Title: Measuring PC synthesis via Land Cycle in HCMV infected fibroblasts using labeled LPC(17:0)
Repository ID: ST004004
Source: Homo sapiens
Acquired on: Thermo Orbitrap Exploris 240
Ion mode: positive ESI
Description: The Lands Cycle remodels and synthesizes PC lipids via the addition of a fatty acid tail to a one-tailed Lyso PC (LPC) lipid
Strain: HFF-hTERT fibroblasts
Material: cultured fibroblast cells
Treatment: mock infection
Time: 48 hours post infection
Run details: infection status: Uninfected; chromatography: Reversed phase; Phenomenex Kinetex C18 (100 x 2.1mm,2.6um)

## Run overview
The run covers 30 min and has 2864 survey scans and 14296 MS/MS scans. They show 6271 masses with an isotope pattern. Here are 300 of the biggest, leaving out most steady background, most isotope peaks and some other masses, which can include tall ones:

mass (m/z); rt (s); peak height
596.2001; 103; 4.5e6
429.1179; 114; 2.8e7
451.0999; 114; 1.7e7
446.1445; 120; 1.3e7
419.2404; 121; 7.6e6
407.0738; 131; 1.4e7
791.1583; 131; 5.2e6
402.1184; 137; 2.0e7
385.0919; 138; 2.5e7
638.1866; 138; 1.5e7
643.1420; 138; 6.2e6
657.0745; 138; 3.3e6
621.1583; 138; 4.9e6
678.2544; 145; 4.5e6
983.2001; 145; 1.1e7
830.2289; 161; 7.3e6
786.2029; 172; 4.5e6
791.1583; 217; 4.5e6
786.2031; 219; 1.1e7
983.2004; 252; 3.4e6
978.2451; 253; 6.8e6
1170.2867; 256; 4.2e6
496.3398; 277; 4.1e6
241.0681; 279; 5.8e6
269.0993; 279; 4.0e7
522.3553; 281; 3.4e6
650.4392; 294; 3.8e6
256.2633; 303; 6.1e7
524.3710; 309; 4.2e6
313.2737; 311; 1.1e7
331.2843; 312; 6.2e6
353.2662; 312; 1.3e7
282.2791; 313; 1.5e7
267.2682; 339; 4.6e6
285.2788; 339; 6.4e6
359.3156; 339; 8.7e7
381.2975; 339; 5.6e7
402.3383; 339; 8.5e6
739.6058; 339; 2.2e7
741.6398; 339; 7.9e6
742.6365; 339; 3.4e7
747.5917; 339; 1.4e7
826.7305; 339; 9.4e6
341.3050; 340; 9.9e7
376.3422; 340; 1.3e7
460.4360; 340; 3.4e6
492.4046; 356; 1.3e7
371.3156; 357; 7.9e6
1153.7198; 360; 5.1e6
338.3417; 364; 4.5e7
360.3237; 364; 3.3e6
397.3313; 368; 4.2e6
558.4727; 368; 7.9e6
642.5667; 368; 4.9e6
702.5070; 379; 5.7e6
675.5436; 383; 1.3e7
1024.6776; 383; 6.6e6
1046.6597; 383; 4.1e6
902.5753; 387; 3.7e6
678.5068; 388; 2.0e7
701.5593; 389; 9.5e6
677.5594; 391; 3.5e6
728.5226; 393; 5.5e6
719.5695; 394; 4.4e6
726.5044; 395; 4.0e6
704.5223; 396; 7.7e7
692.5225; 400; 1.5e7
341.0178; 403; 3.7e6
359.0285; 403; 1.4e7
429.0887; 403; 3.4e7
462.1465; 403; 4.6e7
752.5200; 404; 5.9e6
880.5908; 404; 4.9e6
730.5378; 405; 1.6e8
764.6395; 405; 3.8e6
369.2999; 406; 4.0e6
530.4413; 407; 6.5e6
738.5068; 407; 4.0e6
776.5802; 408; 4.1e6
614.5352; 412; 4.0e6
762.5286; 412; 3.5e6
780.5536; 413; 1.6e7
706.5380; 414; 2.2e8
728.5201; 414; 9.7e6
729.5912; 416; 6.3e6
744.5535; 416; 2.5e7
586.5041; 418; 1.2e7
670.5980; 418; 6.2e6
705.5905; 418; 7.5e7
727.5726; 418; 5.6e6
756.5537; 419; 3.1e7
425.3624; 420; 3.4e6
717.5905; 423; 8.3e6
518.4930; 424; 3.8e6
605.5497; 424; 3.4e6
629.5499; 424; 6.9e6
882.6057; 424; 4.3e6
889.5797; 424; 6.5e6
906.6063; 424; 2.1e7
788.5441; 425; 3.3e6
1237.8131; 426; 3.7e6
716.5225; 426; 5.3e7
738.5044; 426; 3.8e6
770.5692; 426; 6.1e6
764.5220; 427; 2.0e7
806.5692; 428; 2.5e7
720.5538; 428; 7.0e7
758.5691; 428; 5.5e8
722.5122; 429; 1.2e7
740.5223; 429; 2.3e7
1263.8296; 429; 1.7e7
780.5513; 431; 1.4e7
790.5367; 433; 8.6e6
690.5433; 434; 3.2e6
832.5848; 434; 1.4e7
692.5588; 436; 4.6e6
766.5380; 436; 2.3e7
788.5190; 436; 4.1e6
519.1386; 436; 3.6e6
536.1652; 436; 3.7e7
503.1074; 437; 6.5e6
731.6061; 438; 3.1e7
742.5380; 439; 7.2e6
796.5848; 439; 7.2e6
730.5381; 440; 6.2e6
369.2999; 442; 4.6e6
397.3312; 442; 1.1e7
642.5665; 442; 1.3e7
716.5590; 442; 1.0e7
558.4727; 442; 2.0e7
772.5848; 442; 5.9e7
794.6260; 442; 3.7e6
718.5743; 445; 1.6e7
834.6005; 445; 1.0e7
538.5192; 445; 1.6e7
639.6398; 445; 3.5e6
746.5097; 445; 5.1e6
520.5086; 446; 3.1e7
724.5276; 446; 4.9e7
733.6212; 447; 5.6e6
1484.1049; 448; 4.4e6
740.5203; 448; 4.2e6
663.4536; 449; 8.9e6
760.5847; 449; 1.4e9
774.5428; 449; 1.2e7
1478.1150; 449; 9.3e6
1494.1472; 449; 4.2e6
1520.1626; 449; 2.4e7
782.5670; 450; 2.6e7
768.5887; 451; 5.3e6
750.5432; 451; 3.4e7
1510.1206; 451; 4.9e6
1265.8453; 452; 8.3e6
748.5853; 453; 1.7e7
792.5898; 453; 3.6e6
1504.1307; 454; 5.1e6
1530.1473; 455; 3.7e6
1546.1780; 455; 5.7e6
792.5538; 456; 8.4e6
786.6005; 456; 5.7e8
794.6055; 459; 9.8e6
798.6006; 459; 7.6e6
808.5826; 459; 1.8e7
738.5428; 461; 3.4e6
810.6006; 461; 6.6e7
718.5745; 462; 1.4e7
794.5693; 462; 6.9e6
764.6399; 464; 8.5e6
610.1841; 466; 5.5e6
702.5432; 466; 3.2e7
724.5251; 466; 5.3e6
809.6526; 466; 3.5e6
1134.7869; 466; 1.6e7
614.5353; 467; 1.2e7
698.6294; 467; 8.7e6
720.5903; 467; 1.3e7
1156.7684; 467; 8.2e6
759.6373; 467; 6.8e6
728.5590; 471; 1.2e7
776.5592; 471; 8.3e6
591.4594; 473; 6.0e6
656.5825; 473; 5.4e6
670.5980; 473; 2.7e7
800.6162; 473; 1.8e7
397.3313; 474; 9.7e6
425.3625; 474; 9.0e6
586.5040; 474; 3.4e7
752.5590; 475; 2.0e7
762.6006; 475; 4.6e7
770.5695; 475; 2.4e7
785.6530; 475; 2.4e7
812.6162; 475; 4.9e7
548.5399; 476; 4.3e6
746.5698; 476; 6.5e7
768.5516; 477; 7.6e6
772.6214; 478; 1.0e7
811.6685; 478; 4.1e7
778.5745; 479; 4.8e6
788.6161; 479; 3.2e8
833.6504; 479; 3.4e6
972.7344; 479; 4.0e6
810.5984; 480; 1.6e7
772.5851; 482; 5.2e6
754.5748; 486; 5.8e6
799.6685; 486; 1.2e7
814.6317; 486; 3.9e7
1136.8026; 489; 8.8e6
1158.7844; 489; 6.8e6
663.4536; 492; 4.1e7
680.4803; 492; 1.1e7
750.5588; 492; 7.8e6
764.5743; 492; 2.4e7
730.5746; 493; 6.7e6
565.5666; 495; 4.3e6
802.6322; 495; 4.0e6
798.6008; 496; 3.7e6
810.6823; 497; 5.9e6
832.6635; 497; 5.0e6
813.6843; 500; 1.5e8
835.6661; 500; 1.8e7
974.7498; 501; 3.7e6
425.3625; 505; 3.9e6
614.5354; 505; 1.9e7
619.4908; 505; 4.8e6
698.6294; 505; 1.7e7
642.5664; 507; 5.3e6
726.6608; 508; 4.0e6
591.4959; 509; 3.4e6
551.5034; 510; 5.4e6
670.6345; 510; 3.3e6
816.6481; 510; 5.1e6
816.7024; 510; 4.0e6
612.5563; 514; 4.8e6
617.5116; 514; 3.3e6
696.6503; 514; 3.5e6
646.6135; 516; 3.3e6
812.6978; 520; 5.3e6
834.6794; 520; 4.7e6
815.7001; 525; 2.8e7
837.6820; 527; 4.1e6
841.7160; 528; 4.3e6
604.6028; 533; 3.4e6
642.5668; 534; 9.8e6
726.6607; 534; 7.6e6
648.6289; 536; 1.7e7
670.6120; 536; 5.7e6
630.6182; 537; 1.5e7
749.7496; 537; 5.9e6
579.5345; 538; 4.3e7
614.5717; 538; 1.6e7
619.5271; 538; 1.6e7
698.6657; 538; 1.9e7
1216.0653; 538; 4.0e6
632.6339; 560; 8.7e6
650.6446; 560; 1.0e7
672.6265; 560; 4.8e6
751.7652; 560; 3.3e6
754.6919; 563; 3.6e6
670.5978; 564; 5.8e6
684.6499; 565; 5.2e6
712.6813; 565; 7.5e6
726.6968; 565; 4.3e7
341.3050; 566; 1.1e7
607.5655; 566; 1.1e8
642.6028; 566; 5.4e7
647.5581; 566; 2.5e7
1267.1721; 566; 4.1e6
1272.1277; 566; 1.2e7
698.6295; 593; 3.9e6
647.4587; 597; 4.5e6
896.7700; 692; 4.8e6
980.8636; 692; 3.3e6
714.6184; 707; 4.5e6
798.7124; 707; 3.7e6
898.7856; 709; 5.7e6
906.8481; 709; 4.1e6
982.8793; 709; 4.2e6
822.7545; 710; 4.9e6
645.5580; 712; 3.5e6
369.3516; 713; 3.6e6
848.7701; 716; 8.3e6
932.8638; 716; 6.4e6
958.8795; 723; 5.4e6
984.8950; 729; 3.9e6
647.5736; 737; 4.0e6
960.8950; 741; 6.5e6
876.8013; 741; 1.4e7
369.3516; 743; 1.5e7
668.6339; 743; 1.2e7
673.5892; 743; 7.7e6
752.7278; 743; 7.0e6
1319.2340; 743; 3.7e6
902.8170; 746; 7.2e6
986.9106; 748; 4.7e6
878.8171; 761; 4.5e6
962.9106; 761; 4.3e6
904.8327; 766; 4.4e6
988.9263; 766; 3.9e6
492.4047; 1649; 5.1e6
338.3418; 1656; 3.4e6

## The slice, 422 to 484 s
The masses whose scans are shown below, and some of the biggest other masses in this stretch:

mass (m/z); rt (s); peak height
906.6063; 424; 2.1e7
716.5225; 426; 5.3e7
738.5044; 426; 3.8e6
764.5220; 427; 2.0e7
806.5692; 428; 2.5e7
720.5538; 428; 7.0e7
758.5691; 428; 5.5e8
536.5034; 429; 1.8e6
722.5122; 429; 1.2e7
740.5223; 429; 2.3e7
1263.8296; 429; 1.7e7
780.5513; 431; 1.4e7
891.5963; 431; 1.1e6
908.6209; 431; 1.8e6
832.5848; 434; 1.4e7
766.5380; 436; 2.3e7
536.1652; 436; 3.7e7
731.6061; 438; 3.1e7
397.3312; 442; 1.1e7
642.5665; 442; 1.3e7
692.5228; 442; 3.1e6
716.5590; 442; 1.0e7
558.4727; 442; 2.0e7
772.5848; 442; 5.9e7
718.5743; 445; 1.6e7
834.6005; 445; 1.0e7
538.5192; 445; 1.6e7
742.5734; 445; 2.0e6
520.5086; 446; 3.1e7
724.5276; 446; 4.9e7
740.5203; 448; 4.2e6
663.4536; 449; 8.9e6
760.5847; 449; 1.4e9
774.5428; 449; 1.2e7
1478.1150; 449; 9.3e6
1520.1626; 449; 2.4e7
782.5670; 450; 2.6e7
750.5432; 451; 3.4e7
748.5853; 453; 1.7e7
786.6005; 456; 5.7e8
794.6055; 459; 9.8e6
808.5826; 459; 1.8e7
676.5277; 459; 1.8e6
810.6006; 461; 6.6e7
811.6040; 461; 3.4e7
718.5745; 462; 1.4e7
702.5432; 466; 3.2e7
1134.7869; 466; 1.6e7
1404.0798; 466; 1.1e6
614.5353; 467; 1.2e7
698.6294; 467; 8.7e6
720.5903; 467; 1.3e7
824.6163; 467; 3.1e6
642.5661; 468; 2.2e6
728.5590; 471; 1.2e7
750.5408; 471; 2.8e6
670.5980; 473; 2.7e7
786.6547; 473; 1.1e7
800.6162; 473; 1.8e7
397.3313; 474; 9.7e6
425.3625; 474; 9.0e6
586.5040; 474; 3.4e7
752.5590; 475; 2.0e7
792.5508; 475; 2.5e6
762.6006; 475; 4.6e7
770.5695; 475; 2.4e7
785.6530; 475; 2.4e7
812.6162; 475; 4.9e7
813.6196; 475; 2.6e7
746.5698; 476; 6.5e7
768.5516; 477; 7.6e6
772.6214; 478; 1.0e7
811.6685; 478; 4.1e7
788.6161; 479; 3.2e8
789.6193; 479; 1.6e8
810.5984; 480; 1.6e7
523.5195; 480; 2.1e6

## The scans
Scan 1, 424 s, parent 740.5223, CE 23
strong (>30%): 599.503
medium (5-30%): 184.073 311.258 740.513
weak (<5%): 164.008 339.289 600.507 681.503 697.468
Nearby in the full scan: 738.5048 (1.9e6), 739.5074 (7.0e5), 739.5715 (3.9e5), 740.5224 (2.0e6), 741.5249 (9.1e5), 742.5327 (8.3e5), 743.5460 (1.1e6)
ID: Composition C41H75NO8P+; not identified further. (p = 0.99). Likely class: Glycerophospholipids.
Peak formulas, by exact mass: 599.503: C39H67O4+; 311.258: C19H35O3+; 184.073: C5H15NO4P+

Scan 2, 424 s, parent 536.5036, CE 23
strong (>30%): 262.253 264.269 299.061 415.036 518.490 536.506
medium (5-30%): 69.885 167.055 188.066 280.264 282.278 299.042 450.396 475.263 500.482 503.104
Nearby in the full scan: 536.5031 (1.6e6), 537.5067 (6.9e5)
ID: Level 3: Cer 34:2;O2 | C34H65NO3 | [M+H]+. Only the total of carbons and double bonds is known.
Peak formulas, by exact mass: 536.506: C34H66NO3+ (precursor); 500.482: C34H62NO+ (2 H2O lost); 282.278: C18H36NO+; 280.264: C18H34NO+; 264.269: C18H34N+; 262.253: C18H32N+

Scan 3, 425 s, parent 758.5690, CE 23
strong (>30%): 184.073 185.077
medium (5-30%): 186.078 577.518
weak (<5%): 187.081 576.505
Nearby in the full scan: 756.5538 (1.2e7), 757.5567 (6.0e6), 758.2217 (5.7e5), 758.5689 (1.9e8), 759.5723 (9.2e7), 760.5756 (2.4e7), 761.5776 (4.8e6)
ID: phosphatidylcholine; PC 34:2; C42H80NO8P; [M+H]+. Only the total of carbons and double bonds is known.
Peak formulas, by exact mass: 577.518: C37H69O4+; 184.073: C5H15NO4P+

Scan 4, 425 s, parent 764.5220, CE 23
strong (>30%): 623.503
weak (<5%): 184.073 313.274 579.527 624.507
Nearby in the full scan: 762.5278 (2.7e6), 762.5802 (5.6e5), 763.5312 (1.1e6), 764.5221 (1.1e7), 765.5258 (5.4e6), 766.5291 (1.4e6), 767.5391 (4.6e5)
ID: Lipid: PE 38:6 (C43H74NO8P, [M+H]+). Sum composition; the individual chains are not resolved.
Peak formulas, by exact mass: 623.503: C41H67O4+

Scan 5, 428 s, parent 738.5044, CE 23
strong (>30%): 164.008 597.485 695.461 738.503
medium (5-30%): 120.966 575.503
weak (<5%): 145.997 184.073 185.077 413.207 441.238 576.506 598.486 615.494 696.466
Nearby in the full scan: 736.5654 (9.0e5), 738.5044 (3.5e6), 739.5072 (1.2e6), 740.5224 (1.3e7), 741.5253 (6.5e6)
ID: Ion C39H74NNaO8P+, likely [M+Na]+ of C39H74NO8P; structure open. (p = 0.95). Likely class: Glycerophospholipids.
Peak formulas, by exact mass: 738.503: C39H74NNaO8P+ (precursor); 695.461: C37H69NaO8P+ (C2H5N lost); 597.485: C37H66NaO4+; 575.503: C37H67O4+; 164.008: C2H8NNaO4P+

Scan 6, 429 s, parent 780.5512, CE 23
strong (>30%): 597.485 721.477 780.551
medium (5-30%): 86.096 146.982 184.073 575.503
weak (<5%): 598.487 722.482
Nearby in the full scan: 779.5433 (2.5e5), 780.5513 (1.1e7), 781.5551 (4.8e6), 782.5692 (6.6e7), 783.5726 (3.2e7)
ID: Comes out with scan 3, and together they fit one molecule, C42H80NO8P, as [M+H]+ there and [M+Na]+ here. The ion is then C42H80NNaO8P+.
Peak formulas, by exact mass: 780.551: C42H80NNaO8P+ (precursor); 721.477: C39H71NaO8P+ (C3H9N lost); 575.503: C37H67O4+; 146.982: C2H5NaO4P+; 86.096: C5H12N+

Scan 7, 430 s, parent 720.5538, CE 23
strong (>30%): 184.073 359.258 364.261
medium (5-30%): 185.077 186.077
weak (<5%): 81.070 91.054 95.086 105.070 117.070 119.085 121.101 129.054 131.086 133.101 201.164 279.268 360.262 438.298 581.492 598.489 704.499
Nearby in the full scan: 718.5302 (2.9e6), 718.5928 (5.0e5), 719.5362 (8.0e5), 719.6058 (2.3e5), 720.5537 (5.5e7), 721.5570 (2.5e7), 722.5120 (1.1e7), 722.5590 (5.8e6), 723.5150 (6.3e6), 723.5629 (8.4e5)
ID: phosphatidylcholine; PC 31:0; C39H78NO8P; [M+H]+. Only the total of carbons and double bonds is known.
Peak formulas, by exact mass: 364.261: C18H39NO4P+; 359.258: C23H35O3+; 184.073: C5H15NO4P+

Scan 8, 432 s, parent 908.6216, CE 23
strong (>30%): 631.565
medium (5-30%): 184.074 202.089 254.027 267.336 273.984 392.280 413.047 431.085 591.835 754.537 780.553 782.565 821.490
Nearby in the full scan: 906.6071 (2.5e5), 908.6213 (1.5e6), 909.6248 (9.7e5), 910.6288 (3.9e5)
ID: Fragments are those of a phosphatidylinositol. Mass fits PI 38:2, C47H87O13P, as [M+NH4]+. Only the total of carbons and double bonds is known.
Peak formulas, by exact mass: 780.553: C44H79NO8P+; 631.565: C41H75O4+; 413.047: C13H18O13P+; 392.280: C23H38NO4+; 254.027: C3H13NO10P+

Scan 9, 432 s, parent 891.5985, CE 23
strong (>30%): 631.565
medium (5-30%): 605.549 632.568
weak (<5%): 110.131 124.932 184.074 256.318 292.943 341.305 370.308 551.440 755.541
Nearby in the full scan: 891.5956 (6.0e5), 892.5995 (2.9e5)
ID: Comes out with scan 8, and together they fit one molecule, C47H87O13P, as [M+NH4]+ there and [M+H]+ here. The ion is then C47H88O13P+.
Peak formulas, by exact mass: 631.565: C41H75O4+; 605.549: C39H73O4+

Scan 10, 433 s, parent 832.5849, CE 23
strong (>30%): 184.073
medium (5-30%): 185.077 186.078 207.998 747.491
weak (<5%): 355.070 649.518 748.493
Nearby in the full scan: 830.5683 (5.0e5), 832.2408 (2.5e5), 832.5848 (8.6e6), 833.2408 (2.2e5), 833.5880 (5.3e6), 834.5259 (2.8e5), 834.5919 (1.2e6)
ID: [M+H]+ of PC 40:7, C48H82NO8P (rule-based lipid annotation).
Peak formulas, by exact mass: 184.073: C5H15NO4P+

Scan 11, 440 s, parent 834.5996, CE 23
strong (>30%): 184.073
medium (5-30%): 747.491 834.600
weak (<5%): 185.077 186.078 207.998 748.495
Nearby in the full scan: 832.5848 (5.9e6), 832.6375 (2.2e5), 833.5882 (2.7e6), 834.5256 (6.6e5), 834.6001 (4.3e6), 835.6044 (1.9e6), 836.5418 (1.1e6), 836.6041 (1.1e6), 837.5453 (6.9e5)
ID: Level 3: PC 40:6 | C48H84NO8P | [M+H]+. Sum composition; the individual chains are not resolved.
Peak formulas, by exact mass: 834.600: C48H85NO8P+ (precursor); 184.073: C5H15NO4P+

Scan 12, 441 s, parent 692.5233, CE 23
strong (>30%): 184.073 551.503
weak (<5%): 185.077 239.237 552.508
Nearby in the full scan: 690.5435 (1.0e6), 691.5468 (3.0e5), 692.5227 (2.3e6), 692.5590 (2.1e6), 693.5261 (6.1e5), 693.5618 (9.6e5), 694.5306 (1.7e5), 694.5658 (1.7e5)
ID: Composition C37H75NO8P+; not identified further. (p = 1.00). Likely class: Glycerophospholipids.
Peak formulas, by exact mass: 551.503: C35H67O4+; 184.073: C5H15NO4P+

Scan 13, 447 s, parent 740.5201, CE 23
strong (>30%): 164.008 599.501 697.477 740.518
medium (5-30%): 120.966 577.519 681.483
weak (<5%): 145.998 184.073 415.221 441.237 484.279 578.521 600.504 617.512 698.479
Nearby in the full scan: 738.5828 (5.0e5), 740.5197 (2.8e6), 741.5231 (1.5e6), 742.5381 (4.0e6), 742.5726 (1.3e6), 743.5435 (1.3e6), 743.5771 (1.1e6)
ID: Composition C39H76NNaO8P+; not identified further. (p = 0.98). Likely class: Glycerophospholipids. Another ion of the same compound would help confirm this.
Peak formulas, by exact mass: 740.518: C39H76NNaO8P+ (precursor); 697.477: C37H71NaO8P+ (C2H5N lost); 681.483: C37H71NaO7P+ (C2H5NO lost); 617.512: C37H70NaO5+; 599.501: C37H68NaO4+; 577.519: C37H69O4+; 164.008: C2H8NNaO4P+

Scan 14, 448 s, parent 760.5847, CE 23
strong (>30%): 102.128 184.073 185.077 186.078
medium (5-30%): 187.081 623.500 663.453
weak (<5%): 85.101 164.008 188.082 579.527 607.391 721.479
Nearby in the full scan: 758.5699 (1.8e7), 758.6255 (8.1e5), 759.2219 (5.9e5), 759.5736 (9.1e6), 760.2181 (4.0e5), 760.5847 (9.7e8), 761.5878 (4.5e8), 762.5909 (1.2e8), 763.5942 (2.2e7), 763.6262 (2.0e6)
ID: phosphatidylcholine; PC 34:1; C42H82NO8P; [M+H]+. Only the total of carbons and double bonds is known.
Peak formulas, by exact mass: 623.500: C34H72O7P+; 184.073: C5H15NO4P+; 102.128: C6H16N+

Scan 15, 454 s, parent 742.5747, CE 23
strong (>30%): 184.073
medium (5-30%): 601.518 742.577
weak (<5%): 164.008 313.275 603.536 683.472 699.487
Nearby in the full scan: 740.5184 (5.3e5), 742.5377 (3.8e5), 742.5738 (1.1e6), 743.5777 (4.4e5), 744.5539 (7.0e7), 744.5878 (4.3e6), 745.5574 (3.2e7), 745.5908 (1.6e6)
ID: Lipid: PC O-34:3 (C42H80NO7P, [M+H]+). Sum composition; the individual chains are not resolved.
Peak formulas, by exact mass: 742.577: C42H81NO7P+ (precursor); 601.518: C39H69O4+; 184.073: C5H15NO4P+

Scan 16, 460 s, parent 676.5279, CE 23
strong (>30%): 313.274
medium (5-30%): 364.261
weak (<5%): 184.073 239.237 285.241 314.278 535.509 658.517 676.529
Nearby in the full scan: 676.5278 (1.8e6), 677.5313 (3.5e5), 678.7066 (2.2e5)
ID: Ion C37H75NO7P+, likely [M+H]+ of C37H74NO7P; structure open. (p = 0.97). Likely class: Glycerophospholipids.
Peak formulas, by exact mass: 676.529: C37H75NO7P+ (precursor); 364.261: C18H39NO4P+; 313.274: C19H37O3+

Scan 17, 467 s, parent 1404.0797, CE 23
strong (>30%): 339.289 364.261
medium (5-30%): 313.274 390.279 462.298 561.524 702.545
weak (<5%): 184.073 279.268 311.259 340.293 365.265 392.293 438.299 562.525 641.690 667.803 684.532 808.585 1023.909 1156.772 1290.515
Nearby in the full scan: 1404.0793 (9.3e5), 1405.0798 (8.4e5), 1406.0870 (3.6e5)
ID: Lipid PE O-34:2 (C39H76NO7P, [2M+H]+); chains and positions are not fixed. Another ion of the same compound would help confirm this. (p = 0.92).
Peak formulas, by exact mass: 462.298: C23H45NO6P+; 390.279: C27H36NO+; 364.261: C18H39NO4P+; 339.289: C21H39O3+; 313.274: C19H37O3+

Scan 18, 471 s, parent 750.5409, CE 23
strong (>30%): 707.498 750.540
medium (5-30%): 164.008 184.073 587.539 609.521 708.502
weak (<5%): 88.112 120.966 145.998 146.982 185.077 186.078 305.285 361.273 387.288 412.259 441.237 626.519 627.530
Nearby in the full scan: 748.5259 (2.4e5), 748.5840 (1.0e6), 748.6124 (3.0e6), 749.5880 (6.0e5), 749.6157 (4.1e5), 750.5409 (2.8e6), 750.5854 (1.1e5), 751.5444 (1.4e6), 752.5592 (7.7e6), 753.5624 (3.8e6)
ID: Composition C41H78NNaO7P+; not identified further. (p = 0.98). Likely class: Glycerophospholipids. Another ion of the same compound would help confirm this.
Peak formulas, by exact mass: 750.540: C41H78NNaO7P+ (precursor); 707.498: C39H73NaO7P+ (C2H5N lost); 609.521: C39H70NaO3+; 587.539: C39H71O3+; 441.237: C21H39NaO6P+; 164.008: C2H8NNaO4P+

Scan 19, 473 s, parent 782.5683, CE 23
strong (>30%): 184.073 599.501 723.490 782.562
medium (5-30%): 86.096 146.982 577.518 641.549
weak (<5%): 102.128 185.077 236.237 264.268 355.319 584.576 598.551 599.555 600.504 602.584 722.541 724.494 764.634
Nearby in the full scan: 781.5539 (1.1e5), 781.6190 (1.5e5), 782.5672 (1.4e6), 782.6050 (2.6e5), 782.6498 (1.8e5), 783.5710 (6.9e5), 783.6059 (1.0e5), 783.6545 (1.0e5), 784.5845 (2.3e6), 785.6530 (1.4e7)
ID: This mass peaks at the same time as that of scan 14, and together they fit one molecule, C42H82NO8P, as [M+H]+ there and [M+Na]+ here. From this scan alone: Neutral losses: C2H8NO4P to 641.549.

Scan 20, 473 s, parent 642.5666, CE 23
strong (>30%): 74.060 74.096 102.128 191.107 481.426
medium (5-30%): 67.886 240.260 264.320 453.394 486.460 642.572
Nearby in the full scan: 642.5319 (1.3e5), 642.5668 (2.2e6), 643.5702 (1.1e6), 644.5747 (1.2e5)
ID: Tentative composition C38H76NO6+. (p = 0.74). Likely class: Glycerolipids.
Peak formulas, by exact mass: 642.572: C38H76NO6+ (precursor); 481.426: C30H57O4+; 453.394: C28H53O4+; 191.107: C12H15O2+

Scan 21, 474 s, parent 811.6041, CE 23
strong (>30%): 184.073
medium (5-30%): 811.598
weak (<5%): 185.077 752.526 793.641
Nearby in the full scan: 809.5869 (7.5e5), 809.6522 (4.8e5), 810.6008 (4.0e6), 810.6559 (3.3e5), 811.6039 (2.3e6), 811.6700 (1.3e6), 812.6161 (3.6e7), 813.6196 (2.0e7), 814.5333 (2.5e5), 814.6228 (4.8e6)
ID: Lipid PC 38:4 (C46H84NO8P, [M+H]+); chains and positions are not fixed. What was isolated is the M+1 isotope of that ion. (p = 0.91)

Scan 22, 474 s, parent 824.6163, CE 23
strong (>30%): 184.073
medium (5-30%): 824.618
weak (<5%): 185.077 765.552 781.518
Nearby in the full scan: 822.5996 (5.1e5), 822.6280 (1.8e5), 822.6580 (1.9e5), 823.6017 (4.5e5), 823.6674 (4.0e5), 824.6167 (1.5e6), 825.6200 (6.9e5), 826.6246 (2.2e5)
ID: Ion C47H87NO8P+, likely [M+H]+ of C47H86NO8P; structure open. (p = 0.90). Likely class: Glycerophospholipids.
Peak formulas, by exact mass: 824.618: C47H87NO8P+ (precursor); 184.073: C5H15NO4P+

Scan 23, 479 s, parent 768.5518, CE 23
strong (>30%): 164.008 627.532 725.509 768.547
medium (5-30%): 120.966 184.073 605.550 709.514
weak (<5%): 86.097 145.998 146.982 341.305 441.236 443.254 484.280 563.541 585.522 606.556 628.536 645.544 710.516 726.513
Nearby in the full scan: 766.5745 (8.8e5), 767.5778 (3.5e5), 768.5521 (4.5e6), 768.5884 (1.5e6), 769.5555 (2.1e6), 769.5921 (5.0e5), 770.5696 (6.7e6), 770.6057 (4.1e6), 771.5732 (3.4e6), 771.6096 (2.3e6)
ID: Composition C41H80NNaO8P+; not identified further. (p = 0.97). Likely class: Glycerophospholipids.
Peak formulas, by exact mass: 768.547: C41H80NNaO8P+ (precursor); 725.509: C39H75NaO8P+ (C2H5N lost); 709.514: C39H75NaO7P+ (C2H5NO lost); 645.544: C39H74NaO5+; 627.532: C39H72NaO4+; 605.550: C39H73O4+; 563.541: C37H71O3+; 164.008: C2H8NNaO4P+

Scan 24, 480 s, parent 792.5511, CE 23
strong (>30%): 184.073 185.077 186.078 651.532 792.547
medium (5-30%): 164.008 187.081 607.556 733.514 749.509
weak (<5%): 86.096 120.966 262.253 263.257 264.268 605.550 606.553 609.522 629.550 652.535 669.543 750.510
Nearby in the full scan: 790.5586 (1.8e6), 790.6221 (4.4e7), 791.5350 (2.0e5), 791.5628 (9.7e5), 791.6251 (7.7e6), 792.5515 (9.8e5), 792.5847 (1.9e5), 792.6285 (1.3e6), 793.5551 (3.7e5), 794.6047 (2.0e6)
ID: Composition C43H80NNaO8P+; not identified further. (p = 0.98). Likely class: Glycerophospholipids. Another ion of the same compound would help confirm this.
Peak formulas, by exact mass: 792.547: C43H80NNaO8P+ (precursor); 749.509: C41H75NaO8P+ (C2H5N lost); 651.532: C41H72NaO4+; 164.008: C2H8NNaO4P+

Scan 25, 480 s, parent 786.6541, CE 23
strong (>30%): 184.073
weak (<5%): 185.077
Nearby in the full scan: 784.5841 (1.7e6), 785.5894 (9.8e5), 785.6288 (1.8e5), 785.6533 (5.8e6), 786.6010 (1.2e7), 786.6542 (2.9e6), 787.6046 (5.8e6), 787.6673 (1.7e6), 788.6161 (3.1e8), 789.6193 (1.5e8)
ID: Probably SM 40:2;O2, C45H89N2O6P, as [M+H]+. What was isolated is the M+1 isotope of that ion. (p = 0.85) The spectrum may be mixed.

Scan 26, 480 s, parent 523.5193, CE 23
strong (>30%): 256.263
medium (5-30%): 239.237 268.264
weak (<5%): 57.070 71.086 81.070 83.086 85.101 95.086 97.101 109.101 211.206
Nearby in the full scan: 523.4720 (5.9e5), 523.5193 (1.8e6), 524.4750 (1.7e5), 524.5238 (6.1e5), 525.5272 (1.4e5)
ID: Composition C33H67N2O2+; not identified further. (p = 0.98). Likely class: Fatty Acyls.
Peak formulas, by exact mass: 268.264: C17H34NO+; 256.263: C16H34NO+; 239.237: C16H31O+

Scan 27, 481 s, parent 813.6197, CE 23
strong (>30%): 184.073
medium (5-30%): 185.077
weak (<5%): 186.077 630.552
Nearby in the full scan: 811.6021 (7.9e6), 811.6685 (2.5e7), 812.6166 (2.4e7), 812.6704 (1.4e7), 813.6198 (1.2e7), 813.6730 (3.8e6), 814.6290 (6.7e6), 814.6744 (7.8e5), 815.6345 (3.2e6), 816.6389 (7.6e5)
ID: Lipid PC 38:3 (C46H86NO8P, [M+H]+); chains and positions are not fixed. What was isolated is the M+1 isotope of that ion. (p = 0.92)

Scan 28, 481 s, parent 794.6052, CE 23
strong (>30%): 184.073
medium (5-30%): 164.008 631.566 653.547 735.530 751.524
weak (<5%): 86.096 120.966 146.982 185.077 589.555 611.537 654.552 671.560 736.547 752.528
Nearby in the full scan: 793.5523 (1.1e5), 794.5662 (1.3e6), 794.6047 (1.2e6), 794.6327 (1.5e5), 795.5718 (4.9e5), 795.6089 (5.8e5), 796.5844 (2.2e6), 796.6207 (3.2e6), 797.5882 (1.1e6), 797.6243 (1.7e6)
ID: Probably PC O-38:5, C46H84NO7P, as [M+H]+. (p = 0.79) The spectrum may be mixed.
Peak formulas, by exact mass: 735.530: C43H76O7P+ (C3H9N lost); 653.547: C36H78O7P+; 631.566: C41H75O4+; 184.073: C5H15NO4P+

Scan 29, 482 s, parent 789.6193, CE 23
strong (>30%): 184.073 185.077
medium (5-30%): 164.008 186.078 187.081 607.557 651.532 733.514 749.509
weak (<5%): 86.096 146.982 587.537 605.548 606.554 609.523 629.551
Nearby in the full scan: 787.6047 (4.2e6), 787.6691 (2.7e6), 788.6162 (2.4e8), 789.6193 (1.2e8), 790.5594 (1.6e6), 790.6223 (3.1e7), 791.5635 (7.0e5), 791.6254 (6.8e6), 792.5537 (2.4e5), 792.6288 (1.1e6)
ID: Probably PC 36:1, C44H86NO8P, as [M+H]+. What was isolated is the M+1 isotope of that ion. (p = 0.90)

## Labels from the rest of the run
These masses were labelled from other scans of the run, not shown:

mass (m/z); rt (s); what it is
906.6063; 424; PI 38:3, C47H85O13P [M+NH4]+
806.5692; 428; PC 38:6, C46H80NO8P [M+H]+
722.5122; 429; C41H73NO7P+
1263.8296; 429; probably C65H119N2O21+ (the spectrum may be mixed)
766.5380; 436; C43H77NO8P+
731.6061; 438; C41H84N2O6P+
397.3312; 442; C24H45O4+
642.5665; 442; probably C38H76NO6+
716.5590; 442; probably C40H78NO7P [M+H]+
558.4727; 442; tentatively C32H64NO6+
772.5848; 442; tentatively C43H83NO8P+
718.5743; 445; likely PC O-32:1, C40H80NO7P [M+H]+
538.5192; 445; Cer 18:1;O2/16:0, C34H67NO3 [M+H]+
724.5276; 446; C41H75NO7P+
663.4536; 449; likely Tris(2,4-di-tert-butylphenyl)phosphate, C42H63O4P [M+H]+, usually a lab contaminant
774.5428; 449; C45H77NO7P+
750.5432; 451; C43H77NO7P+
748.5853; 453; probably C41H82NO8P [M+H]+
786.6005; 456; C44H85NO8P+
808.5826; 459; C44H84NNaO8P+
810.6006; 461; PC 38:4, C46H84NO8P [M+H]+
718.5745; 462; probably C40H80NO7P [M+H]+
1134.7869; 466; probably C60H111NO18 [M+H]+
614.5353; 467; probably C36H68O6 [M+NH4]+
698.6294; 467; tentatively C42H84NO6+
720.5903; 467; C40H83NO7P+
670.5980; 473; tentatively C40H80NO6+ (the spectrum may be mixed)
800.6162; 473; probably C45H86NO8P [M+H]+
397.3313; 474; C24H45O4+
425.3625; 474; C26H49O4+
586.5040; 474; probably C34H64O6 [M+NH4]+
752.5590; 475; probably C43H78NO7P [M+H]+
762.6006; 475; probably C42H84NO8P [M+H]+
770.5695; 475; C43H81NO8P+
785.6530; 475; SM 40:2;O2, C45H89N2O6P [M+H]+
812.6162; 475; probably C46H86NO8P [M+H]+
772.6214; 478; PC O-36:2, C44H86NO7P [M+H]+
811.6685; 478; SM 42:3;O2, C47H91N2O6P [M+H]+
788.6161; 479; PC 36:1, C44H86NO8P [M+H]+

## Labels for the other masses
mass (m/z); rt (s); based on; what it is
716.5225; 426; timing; probably [M+H]+ of the molecule that gives 738.5044 (C39H74NO8P)
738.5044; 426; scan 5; probably C39H74NO8P [M+Na]+
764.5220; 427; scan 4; PE 38:6, C43H74NO8P [M+H]+
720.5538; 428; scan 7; PC 31:0, C39H78NO8P [M+H]+
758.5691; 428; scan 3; PC 34:2, C42H80NO8P [M+H]+
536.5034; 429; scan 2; Cer 34:2;O2, C34H65NO3 [M+H]+
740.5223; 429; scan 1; C41H75NO8P+
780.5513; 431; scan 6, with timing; probably [M+Na]+ of the molecule that gives 758.5691 (PC 34:2)
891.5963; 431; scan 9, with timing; probably [M+H]+ of the molecule that gives 908.6209 (PI 38:2)
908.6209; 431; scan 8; PI 38:2, C47H87O13P [M+NH4]+
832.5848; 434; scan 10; PC 40:7, C48H82NO8P [M+H]+
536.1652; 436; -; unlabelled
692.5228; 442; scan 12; C37H75NO8P+
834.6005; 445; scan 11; PC 40:6, C48H84NO8P [M+H]+
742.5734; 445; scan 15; PC O-34:3, C42H80NO7P [M+H]+
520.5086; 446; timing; probably [M+H-H2O]+ of the molecule that gives 538.5192 (Cer 18:1;O2/16:0)
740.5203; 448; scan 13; probably C39H76NNaO8P+
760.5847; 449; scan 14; PC 34:1, C42H82NO8P [M+H]+
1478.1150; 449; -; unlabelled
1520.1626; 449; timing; probably [2M+H]+ of the molecule that gives 760.5847 (PC 34:1)
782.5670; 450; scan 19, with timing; probably [M+Na]+ of the molecule that gives 760.5847 (PC 34:1)
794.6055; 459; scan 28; likely PC O-38:5, C46H84NO7P [M+H]+ (the spectrum may be mixed)
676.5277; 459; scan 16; probably C37H74NO7P [M+H]+
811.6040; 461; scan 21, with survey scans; probably an isotope peak of 810.6006
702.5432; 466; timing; probably [M+H]+ of the molecule that gives 1404.0798 (likely PE O-34:2)
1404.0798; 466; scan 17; likely PE O-34:2, C39H76NO7P [2M+H]+
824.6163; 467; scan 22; probably C47H86NO8P [M+H]+
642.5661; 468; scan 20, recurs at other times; tentatively C38H76NO6+ (perhaps background, or a peak's tail)
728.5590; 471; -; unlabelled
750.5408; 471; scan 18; probably C41H78NNaO7P+
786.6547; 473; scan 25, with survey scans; probably an isotope peak of 785.6530
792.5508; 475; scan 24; probably C43H80NNaO8P+
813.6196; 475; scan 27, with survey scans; probably an isotope peak of 812.6162
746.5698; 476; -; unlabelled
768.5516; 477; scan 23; C41H80NNaO8P+
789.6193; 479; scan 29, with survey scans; probably an isotope peak of 788.6161
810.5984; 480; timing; probably [M+Na]+ of the molecule that gives 788.6161 (PC 36:1)
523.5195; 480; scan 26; C33H67N2O2+

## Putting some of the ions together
- At 426 s, 2 masses probably come from one molecule, C39H74NO8P: 738.5044 [M+Na]+ and 716.5225 [M+H]+.
- At 428 s, 2 masses probably come from one molecule, PC 34:2 (C42H80NO8P): 758.5691 [M+H]+ and 780.5513 [M+Na]+.
- At 431 s, 2 masses probably come from one molecule, PI 38:2 (C47H87O13P): 908.6209 [M+NH4]+ and 891.5963 [M+H]+.
- At 445 s, 2 masses probably come from one molecule, Cer 18:1;O2/16:0 (C34H67NO3): 538.5192 [M+H]+ and 520.5086 [M+H-H2O]+.
- At 449 s, 3 masses probably come from one molecule, PC 34:1 (C42H82NO8P): 760.5847 [M+H]+, 782.5670 [M+Na]+ and 1520.1626 [2M+H]+.
- At 466 s, 2 masses probably come from one molecule, likely PE O-34:2 (C39H76NO7P): 1404.0798 [2M+H]+ and 702.5432 [M+H]+.
- At 479 s, 2 masses probably come from one molecule, PC 36:1 (C44H86NO8P): 788.6161 [M+H]+ and 810.5984 [M+Na]+.